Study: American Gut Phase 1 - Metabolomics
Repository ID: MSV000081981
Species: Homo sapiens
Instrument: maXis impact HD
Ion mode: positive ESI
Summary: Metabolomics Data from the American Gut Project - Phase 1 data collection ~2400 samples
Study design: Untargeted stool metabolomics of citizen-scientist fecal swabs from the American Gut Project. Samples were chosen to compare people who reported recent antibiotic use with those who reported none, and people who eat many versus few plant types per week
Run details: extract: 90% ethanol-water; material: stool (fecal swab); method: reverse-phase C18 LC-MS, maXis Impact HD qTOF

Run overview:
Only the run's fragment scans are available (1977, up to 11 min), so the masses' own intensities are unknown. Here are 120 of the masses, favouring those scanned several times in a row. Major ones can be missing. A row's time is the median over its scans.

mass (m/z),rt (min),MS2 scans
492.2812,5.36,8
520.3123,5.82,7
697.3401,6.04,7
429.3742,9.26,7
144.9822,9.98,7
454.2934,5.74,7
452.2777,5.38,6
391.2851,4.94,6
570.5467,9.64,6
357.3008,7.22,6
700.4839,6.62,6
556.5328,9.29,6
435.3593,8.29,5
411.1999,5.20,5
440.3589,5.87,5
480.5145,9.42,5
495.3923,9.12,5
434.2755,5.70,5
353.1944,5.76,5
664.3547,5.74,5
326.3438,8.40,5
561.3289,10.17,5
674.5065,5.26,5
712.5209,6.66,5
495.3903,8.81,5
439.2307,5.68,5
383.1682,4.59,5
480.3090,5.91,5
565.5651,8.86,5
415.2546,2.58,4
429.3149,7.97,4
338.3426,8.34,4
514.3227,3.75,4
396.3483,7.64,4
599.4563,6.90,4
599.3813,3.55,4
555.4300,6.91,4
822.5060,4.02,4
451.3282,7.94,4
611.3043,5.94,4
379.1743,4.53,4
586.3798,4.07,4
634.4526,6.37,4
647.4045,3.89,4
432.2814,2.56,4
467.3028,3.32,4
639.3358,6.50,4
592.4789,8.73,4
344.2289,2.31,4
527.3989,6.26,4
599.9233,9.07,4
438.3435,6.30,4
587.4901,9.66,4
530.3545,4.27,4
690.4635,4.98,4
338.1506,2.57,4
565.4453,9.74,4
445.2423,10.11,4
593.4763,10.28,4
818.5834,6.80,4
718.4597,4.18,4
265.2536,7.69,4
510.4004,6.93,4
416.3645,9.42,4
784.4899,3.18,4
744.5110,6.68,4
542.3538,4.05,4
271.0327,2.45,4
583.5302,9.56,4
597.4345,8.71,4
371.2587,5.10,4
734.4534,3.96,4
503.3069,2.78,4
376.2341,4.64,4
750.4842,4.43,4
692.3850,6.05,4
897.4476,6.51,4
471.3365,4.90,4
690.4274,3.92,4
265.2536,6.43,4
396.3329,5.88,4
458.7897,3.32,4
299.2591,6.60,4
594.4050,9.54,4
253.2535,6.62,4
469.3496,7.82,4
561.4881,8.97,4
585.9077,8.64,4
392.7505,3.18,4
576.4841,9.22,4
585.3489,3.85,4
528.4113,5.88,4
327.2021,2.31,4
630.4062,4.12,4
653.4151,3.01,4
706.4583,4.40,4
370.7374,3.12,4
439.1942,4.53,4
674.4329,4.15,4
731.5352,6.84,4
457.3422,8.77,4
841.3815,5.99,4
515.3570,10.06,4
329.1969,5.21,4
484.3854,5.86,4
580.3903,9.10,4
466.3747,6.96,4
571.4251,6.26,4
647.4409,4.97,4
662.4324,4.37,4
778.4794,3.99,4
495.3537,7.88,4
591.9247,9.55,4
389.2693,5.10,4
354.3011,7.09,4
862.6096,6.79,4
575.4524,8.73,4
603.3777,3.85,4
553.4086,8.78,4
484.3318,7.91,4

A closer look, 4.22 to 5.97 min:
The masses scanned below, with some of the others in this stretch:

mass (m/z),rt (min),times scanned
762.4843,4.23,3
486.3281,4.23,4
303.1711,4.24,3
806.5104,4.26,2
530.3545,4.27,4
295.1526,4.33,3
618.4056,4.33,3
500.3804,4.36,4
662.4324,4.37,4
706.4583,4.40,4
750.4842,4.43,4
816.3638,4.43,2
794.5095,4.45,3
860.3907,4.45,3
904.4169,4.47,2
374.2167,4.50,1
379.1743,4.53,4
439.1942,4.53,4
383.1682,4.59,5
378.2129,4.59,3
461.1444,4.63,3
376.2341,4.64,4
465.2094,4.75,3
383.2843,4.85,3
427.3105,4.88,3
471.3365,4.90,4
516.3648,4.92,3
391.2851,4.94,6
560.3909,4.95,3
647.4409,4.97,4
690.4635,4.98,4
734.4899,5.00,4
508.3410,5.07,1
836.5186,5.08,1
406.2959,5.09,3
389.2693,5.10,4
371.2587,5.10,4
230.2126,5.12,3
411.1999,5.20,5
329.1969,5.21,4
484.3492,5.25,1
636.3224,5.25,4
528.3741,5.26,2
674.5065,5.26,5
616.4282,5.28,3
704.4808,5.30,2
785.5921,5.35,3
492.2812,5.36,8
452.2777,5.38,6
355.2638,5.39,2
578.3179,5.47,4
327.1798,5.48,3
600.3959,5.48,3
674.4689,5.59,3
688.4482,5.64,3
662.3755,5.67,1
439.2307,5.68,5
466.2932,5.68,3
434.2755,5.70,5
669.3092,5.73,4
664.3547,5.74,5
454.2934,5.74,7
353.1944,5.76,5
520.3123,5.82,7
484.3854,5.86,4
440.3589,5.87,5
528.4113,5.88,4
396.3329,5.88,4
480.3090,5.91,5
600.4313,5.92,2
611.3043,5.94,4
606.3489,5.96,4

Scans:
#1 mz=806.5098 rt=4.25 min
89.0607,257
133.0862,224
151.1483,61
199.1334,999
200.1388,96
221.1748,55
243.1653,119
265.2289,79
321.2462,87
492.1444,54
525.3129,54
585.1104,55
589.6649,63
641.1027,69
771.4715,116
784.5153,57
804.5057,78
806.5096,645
Fragments with one fitting formula: 151.1483 C11H19+, 89.0607 C4H9O2+. Often a marker: 89.0607 (polyethylene glycol unit); isomers are possible.

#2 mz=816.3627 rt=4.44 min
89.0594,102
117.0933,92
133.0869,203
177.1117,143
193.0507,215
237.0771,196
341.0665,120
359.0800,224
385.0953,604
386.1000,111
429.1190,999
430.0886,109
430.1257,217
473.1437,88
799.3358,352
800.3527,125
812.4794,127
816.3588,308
Fragments with one fitting formula: 89.0594 C4H9O2+.

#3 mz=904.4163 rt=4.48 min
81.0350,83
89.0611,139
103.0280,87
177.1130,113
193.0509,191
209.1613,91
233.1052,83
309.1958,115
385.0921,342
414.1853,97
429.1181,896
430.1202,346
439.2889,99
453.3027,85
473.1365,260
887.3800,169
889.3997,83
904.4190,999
Fragments with one fitting formula: 89.0611 C4H9O2+. Often a marker: 89.0611 (polyethylene glycol unit); isomers are possible.

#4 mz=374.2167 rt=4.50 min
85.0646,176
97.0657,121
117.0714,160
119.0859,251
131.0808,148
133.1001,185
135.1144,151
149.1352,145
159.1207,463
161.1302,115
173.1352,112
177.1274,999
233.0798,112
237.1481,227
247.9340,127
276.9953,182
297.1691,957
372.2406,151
Tentative composition C18H32NO7+.

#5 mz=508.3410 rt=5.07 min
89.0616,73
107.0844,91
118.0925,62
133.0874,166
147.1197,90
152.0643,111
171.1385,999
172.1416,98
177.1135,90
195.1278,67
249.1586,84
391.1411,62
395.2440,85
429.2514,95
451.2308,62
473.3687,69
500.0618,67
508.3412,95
Tentative composition C32H46NO4+. This scan alone may not settle the call. Confidence 0.69.
Fragment ions: 508.3412 precursor | 171.1385 C10H19O2+

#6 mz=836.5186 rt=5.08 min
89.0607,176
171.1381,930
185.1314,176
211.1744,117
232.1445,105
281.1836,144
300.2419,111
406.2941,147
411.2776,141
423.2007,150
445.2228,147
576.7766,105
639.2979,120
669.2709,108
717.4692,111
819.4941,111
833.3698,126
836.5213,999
Losses from the precursor: NH3 to 819.4941. Fragments with one fitting formula: 89.0607 C4H9O2+. Often a marker: 89.0607 (polyethylene glycol unit); isomers are possible.

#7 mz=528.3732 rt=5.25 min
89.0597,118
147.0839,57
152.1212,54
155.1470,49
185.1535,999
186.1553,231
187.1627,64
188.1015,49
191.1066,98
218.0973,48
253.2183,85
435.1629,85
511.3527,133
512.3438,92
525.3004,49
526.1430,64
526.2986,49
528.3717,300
Formula candidates: C25H54NO10+, score 0.17. Fragments with one fitting formula: 89.0597 C4H9O2+.

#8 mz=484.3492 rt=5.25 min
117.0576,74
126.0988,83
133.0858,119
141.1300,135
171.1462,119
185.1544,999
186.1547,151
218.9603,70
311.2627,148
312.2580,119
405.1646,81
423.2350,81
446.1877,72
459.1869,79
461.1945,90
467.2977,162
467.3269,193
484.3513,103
Losses from the precursor: NH3 to 467.3269.

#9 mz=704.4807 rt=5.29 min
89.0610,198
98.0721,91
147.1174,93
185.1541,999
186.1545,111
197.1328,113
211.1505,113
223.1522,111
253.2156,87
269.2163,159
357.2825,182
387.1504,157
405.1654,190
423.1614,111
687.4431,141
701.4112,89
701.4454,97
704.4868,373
Fragments with one fitting formula: 147.1174 C11H15+, 89.0610 C4H9O2+. Often a marker: 89.0610 (polyethylene glycol unit); isomers are possible.

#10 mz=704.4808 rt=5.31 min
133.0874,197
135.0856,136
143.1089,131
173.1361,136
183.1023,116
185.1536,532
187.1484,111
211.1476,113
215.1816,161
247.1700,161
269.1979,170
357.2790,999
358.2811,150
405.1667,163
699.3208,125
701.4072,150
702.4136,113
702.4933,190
Not annotated.

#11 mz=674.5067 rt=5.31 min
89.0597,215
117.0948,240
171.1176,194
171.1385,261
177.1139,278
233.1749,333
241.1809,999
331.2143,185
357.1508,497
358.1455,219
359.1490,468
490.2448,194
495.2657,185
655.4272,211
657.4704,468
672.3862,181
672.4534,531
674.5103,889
Tentative composition C33H72NO12+. This scan alone may not settle the call.

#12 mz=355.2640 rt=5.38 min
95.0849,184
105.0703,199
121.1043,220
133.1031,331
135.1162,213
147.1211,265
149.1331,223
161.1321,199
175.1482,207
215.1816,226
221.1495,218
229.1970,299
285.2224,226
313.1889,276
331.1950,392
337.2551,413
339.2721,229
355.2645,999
Tentative composition C24H35O2+. This scan alone may not settle the call.

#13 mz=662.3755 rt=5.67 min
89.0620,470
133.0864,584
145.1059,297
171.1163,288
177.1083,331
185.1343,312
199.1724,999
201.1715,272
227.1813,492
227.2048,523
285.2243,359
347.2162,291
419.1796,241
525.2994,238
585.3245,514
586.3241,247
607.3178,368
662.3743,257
Tentative composition C32H56NO13+. Another ion of the same compound would help confirm this.

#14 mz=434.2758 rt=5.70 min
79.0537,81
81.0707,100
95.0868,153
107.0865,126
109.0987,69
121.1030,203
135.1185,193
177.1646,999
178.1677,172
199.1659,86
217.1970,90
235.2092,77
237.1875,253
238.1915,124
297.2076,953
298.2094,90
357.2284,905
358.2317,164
Likely formula C21H36O8 ([M+NH4]+, ion C21H40NO8+). Confidence 0.99. Likely class: Carboxylic acids and derivatives.
Ranked candidates for C21H36O8 [M+NH4]+: [7-acetyloxy-4,4-bis(3-acetyloxypropyl)heptyl] acetate, CC(=O)OCCCC(CCCOC(C)=O)(CCCOC(C)=O)CCCOC(C)=O, p=0.08 | [(2S,3S,4R)-2,3,4-triacetyloxytridecyl] acetate, CCCCCCCCCC(OC(C)=O)C(OC(C)=O)C(COC(C)=O)OC(C)=O, p=0.05 | none of these, p=0.87
Fragment ions: 357.2284 C19H33O6+ (C2H7NO2 lost) | 297.2076 C17H29O4+ (C4H11NO4 lost) | 217.1970 C16H25+ | 177.1646 C13H21+ | 135.1185 C10H15+ | 107.0865 C8H11+ | 95.0868 C7H11+ | 81.0707 C6H9+ | 79.0537 C6H7+

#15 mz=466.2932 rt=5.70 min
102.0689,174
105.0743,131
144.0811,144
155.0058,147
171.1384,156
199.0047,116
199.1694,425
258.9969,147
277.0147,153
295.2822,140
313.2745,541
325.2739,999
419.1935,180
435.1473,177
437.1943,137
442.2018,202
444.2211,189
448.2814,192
Fragments are those of a lysophosphatidylethanolamine. Mass fits LPE 17:1, C22H44NO7P, as [M+H]+.
Fragment ions: 325.2739 C20H37O3+ (C2H8NO4P lost) | 313.2745 C19H37O3+ (C3H8NO4P lost) | 199.1694 C12H23O2+ | 171.1384 C10H19O2+ | 144.0811 C10H10N+

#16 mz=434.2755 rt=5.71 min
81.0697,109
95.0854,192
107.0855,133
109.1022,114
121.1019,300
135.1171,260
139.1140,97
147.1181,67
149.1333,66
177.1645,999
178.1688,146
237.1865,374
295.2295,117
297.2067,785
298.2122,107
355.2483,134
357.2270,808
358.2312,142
Likely formula C21H36O8 ([M+NH4]+, ion C21H40NO8+). Confidence 0.98. Likely class: Carboxylic acids and derivatives.
Ranked candidates for C21H36O8 [M+NH4]+: [7-acetyloxy-4,4-bis(3-acetyloxypropyl)heptyl] acetate, CC(=O)OCCCC(CCCOC(C)=O)(CCCOC(C)=O)CCCOC(C)=O, p=0.08 | [(2S,3S,4R)-2,3,4-triacetyloxytridecyl] acetate, CCCCCCCCCC(OC(C)=O)C(OC(C)=O)C(COC(C)=O)OC(C)=O, p=0.05 | none of these, p=0.87
Fragment ions: 357.2270 C19H33O6+ (C2H7NO2 lost) | 355.2483 C20H35O5+ (CH5NO3 lost) | 297.2067 C17H29O4+ (C4H11NO4 lost) | 295.2295 C18H31O3+ (C3H9NO5 lost) | 237.1865 C15H25O2+ (C6H15NO6 lost) | 177.1645 C13H21+ | 149.1333 C11H17+ | 147.1181 C11H15+ | 135.1171 C10H15+ | 121.1019 C9H13+ | 109.1022 C8H13+ | 107.0855 C8H11+ | 95.0854 C7H11+ | 81.0697 C6H9+

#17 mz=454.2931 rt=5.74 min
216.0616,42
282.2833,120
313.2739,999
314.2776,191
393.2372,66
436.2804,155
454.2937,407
LPE 16:0, C21H44NO7P, [M+H]+; lysophosphatidylethanolamine by its class-specific fragments.
Fragment ions: 454.2937 precursor | 313.2739 C19H37O3+ (C2H8NO4P lost)

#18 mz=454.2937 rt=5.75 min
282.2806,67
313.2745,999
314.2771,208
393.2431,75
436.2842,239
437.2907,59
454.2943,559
LPE 16:0, C21H44NO7P, [M+H]+; lysophosphatidylethanolamine by its class-specific fragments.
Fragment ions: 454.2943 precursor | 436.2842 C21H43NO6P+ (H2O lost) | 393.2431 C19H38O6P+ (C2H7NO lost) | 313.2745 C19H37O3+ (C2H8NO4P lost) | 282.2806 C18H36NO+ (C3H9O6P lost)

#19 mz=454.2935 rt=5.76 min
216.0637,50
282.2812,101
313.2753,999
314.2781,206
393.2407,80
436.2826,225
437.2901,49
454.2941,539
lysophosphatidylethanolamine; LPE 16:0; C21H44NO7P; [M+H]+.
Fragment ions: 454.2941 precursor | 436.2826 C21H43NO6P+ (H2O lost) | 393.2407 C19H38O6P+ (C2H7NO lost) | 313.2753 C19H37O3+ (C2H8NO4P lost) | 282.2812 C18H36NO+ (C3H9O6P lost) | 216.0637 C5H15NO6P+

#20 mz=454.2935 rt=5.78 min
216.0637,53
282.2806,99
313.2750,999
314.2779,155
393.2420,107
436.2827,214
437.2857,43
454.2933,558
lysophosphatidylethanolamine; LPE 16:0; C21H44NO7P; [M+H]+. Branching and the place of the chain on the backbone are not determined.
Fragment ions: 454.2933 precursor | 436.2827 C21H43NO6P+ (H2O lost) | 393.2420 C19H38O6P+ (C2H7NO lost) | 313.2750 C19H37O3+ (C2H8NO4P lost) | 282.2806 C18H36NO+ (C3H9O6P lost) | 216.0637 C5H15NO6P+

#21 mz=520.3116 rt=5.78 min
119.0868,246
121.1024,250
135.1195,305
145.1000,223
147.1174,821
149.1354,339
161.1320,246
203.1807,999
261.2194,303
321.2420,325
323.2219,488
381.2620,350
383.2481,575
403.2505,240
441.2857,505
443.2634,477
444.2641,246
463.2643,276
Composition C25H46NO10+; not identified further. Confidence 0.93.
Fragment ions: 444.2641 C22H38NO8+ (C3H8O2 lost) | 443.2634 C23H39O8+ (C2H7NO2 lost) | 441.2857 C24H41O7+ (CH5NO3 lost) | 403.2505 C24H35O5+ | 383.2481 C24H33NO3+• | 323.2219 C19H31O4+ (C6H15NO6 lost) | 321.2420 C20H33O3+ (C5H13NO7 lost) | 203.1807 C15H23+ | 147.1174 C11H15+ | 121.1024 C9H13+ | 119.0868 C9H11+

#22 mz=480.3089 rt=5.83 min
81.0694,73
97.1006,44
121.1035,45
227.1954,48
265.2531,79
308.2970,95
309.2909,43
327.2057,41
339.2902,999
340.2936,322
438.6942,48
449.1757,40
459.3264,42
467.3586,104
Level 3: LPE 18:1 | C23H46NO7P | [M+H]+.
Fragment ions: 339.2902 C21H39O3+ (C2H8NO4P lost) | 308.2970 C20H38NO+ (C3H9O6P lost) | 265.2531 C18H33O+ | 97.1006 C7H13+ | 81.0694 C6H9+

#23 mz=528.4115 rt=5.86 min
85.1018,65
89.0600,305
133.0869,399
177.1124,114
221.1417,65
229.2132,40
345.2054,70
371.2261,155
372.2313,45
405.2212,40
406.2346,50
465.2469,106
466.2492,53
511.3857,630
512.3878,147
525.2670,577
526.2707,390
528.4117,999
Likely formula C26H54O9 ([M+NH4]+, ion C26H58NO9+). Confidence 0.99.
Ranked candidates for C26H54O9 [M+NH4]+: CCCCCCCCCCOCCOCCOCCOCCOCCOCCOCCOCCO, p=0.45 | CC(C)CCCCCCCOCCOCCOCCOCCOCCOCCOCCOCCO, p=0.05 | CCCCCC(CCC)COCCOCCOCCOCCOCCOCCOCCOCCO, p=0.04 | none of these, p=0.46
Fragment ions: 528.4117 precursor | 511.3857 C26H55O9+ (NH3 lost) | 221.1417 C13H19NO2+• | 177.1124 C8H17O4+ | 89.0600 C4H9O2+ | 85.1018 C6H13+

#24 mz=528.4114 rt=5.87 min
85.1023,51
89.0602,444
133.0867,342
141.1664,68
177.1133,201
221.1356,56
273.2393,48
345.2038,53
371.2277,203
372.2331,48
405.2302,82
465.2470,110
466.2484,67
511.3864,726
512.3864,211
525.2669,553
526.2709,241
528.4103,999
Likely formula C26H54O9 ([M+NH4]+, ion C26H58NO9+). Confidence 0.99.
Ranked candidates for C26H54O9 [M+NH4]+: CCCCCCCCCCOCCOCCOCCOCCOCCOCCOCCOCCO, p=0.45 | CC(C)CCCCCCCOCCOCCOCCOCCOCCOCCOCCOCCO, p=0.05 | CCCCCC(CCC)COCCOCCOCCOCCOCCOCCOCCOCCO, p=0.04 | none of these, p=0.46
Fragment ions: 528.4103 precursor | 511.3864 C26H55O9+ (NH3 lost) | 371.2277 C16H35O9+ (C10H23N lost) | 177.1133 C8H17O4+ | 89.0602 C4H9O2+ | 85.1023 C6H13+

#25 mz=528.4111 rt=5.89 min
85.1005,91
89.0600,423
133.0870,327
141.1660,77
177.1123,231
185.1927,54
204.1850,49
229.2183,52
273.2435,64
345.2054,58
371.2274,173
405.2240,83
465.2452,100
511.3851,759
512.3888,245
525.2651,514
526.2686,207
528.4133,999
Likely formula C26H54O9 ([M+NH4]+, ion C26H58NO9+). Confidence 0.99.
Ranked candidates for C26H54O9 [M+NH4]+: CCCCCCCCCCOCCOCCOCCOCCOCCOCCOCCOCCO, p=0.45 | CC(C)CCCCCCCOCCOCCOCCOCCOCCOCCOCCOCCO, p=0.05 | CCCCCC(CCC)COCCOCCOCCOCCOCCOCCOCCOCCO, p=0.04 | none of these, p=0.46
Fragment ions: 528.4133 precursor | 511.3851 C26H55O9+ (NH3 lost) | 371.2274 C16H35O9+ (C10H23N lost) | 273.2435 C16H33O3+ | 229.2183 C14H29O2+ | 177.1123 C8H17O4+ | 89.0600 C4H9O2+

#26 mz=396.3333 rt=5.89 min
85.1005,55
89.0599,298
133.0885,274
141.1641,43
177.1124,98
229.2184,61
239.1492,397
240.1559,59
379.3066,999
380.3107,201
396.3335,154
Composition C20H46NO6+; not identified further. Confidence 1.00. Likely class: Organooxygen compounds.
Fragment ions: 396.3335 precursor | 379.3066 C20H43O6+ (NH3 lost) | 239.1492 C10H23O6+ (C10H23N lost) | 177.1124 C8H17O4+ | 141.1641 C10H21+ | 89.0599 C4H9O2+

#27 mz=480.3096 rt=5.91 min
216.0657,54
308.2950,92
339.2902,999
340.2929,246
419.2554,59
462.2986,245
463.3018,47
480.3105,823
[M+H]+ of LPE 18:1, C23H46NO7P (rule-based lipid annotation).
Fragment ions: 480.3105 precursor | 462.2986 C23H45NO6P+ (H2O lost) | 419.2554 C21H40O6P+ (C2H7NO lost) | 339.2902 C21H39O3+ (C2H8NO4P lost) | 308.2950 C20H38NO+ (C3H9O6P lost)

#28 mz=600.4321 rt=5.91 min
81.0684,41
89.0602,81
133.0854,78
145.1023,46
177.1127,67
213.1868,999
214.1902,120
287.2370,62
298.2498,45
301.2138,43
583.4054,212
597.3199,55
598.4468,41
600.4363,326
Likely formula C29H58O11 ([M+NH4]+, ion C29H62NO11+). Confidence 0.92.
Ranked candidates for C29H58O11 [M+NH4]+: CCCCCCCCCCC(=O)OCCOCCOCCOCCOCCOCCOCCOCCOCCO (in silico), p=0.19 | none of these, p=0.81
Fragment ions: 600.4363 precursor | 583.4054 C29H59O11+ (NH3 lost) | 287.2370 C20H31O+ | 213.1868 C13H25O2+ | 177.1127 C8H17O4+ | 145.1023 C11H13+ | 89.0602 C4H9O2+

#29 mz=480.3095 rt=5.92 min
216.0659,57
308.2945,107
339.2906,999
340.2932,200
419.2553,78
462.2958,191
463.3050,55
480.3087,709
Lipid: LPE 18:1 (C23H46NO7P, [M+H]+).
Fragment ions: 480.3087 precursor | 419.2553 C21H40O6P+ (C2H7NO lost) | 339.2906 C21H39O3+ (C2H8NO4P lost) | 308.2945 C20H38NO+ (C3H9O6P lost)

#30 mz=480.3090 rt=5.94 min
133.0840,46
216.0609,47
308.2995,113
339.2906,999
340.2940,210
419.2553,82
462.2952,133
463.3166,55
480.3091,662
LPE 18:1, C23H46NO7P, [M+H]+; lysophosphatidylethanolamine by its class-specific fragments.
Fragment ions: 480.3091 precursor | 419.2553 C21H40O6P+ (C2H7NO lost) | 339.2906 C21H39O3+ (C2H8NO4P lost)

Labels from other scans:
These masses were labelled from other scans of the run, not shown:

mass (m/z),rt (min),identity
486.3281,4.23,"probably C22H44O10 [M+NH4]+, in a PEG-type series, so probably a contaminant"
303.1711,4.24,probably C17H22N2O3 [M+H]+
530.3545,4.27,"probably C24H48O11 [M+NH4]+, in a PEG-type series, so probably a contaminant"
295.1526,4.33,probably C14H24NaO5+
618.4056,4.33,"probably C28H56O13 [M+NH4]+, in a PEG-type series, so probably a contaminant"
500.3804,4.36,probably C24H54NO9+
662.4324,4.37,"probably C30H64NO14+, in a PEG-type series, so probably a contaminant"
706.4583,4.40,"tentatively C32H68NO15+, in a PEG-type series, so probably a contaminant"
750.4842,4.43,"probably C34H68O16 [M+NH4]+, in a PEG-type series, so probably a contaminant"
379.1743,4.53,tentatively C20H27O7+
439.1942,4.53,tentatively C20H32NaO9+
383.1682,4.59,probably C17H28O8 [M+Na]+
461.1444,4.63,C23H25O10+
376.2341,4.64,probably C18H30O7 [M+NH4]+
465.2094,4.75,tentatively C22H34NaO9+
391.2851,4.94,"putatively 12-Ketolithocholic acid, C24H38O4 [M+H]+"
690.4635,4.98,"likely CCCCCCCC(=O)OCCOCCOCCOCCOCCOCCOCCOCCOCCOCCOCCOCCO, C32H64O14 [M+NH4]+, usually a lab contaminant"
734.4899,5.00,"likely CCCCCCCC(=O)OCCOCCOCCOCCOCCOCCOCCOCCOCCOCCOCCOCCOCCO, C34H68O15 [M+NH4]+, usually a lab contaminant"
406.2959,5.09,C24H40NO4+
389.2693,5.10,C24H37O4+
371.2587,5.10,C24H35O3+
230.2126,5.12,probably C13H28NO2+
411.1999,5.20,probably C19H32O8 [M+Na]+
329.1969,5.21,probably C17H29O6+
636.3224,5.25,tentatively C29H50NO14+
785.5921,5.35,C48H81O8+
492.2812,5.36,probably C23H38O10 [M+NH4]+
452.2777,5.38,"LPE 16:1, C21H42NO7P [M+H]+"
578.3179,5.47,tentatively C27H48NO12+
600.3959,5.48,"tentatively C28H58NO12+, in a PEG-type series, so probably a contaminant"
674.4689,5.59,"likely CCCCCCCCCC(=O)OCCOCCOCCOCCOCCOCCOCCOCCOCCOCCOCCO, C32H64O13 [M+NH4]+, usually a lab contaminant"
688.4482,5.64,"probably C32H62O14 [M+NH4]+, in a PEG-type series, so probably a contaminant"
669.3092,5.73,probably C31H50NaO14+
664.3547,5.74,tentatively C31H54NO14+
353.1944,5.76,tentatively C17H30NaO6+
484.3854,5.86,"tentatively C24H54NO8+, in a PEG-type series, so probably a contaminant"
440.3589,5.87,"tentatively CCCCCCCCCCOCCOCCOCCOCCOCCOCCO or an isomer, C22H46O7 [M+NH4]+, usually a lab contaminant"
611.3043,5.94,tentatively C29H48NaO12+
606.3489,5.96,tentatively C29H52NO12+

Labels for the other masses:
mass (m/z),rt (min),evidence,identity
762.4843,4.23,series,"probably an ethoxylated polymer, in a series with steps of C2H4O"
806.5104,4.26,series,"probably an ethoxylated polymer, in a series with steps of C2H4O"
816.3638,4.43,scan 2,unknown
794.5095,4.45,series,"probably an ethoxylated polymer, in a series with steps of C2H4O"
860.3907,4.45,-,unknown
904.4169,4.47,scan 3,unknown
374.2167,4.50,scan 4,tentatively C18H32NO7+
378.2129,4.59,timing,probably [M+NH4]+ of the molecule that gives 383.1682 (C17H28O8)
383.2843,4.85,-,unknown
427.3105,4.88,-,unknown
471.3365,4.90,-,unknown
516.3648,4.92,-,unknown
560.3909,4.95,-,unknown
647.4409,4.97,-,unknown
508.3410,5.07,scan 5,tentatively C32H46NO4+
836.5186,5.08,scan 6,unknown
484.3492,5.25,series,"probably an ethoxylated polymer, in a series with steps of C2H4O"
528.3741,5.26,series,"probably an ethoxylated polymer, in a series with steps of C2H4O"
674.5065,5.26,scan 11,tentatively C33H72NO12+
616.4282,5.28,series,"probably an ethoxylated polymer, in a series with steps of C2H4O"
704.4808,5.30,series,"probably an ethoxylated polymer, in a series with steps of C2H4O"
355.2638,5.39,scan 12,tentatively C24H35O2+
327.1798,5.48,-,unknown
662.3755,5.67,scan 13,tentatively C32H56NO13+
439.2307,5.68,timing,probably [M+Na]+ of the molecule that gives 434.2755 (C21H36O8)
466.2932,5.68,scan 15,"LPE 17:1, C22H44NO7P [M+H]+"
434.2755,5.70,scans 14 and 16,probably C21H36O8 [M+NH4]+
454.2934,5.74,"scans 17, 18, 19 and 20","LPE 16:0, C21H44NO7P [M+H]+"
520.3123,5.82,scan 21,C25H46NO10+
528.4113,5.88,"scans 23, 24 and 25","probably C26H54O9 [M+NH4]+, in a PEG-type series, so probably a contaminant"
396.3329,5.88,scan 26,"C20H46NO6+, in a PEG-type series, so probably a contaminant"
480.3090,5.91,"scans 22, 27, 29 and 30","LPE 18:1, C23H46NO7P [M+H]+"
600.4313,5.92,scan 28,probably C29H58O11 [M+NH4]+

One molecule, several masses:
- At 4.59 min, 2 masses probably come from one molecule, C17H28O8: 383.1682 [M+Na]+ and 378.2129 [M+NH4]+.
- At 5.70 min, 2 masses probably come from one molecule, C21H36O8: 434.2755 [M+NH4]+ and 439.2307 [M+Na]+.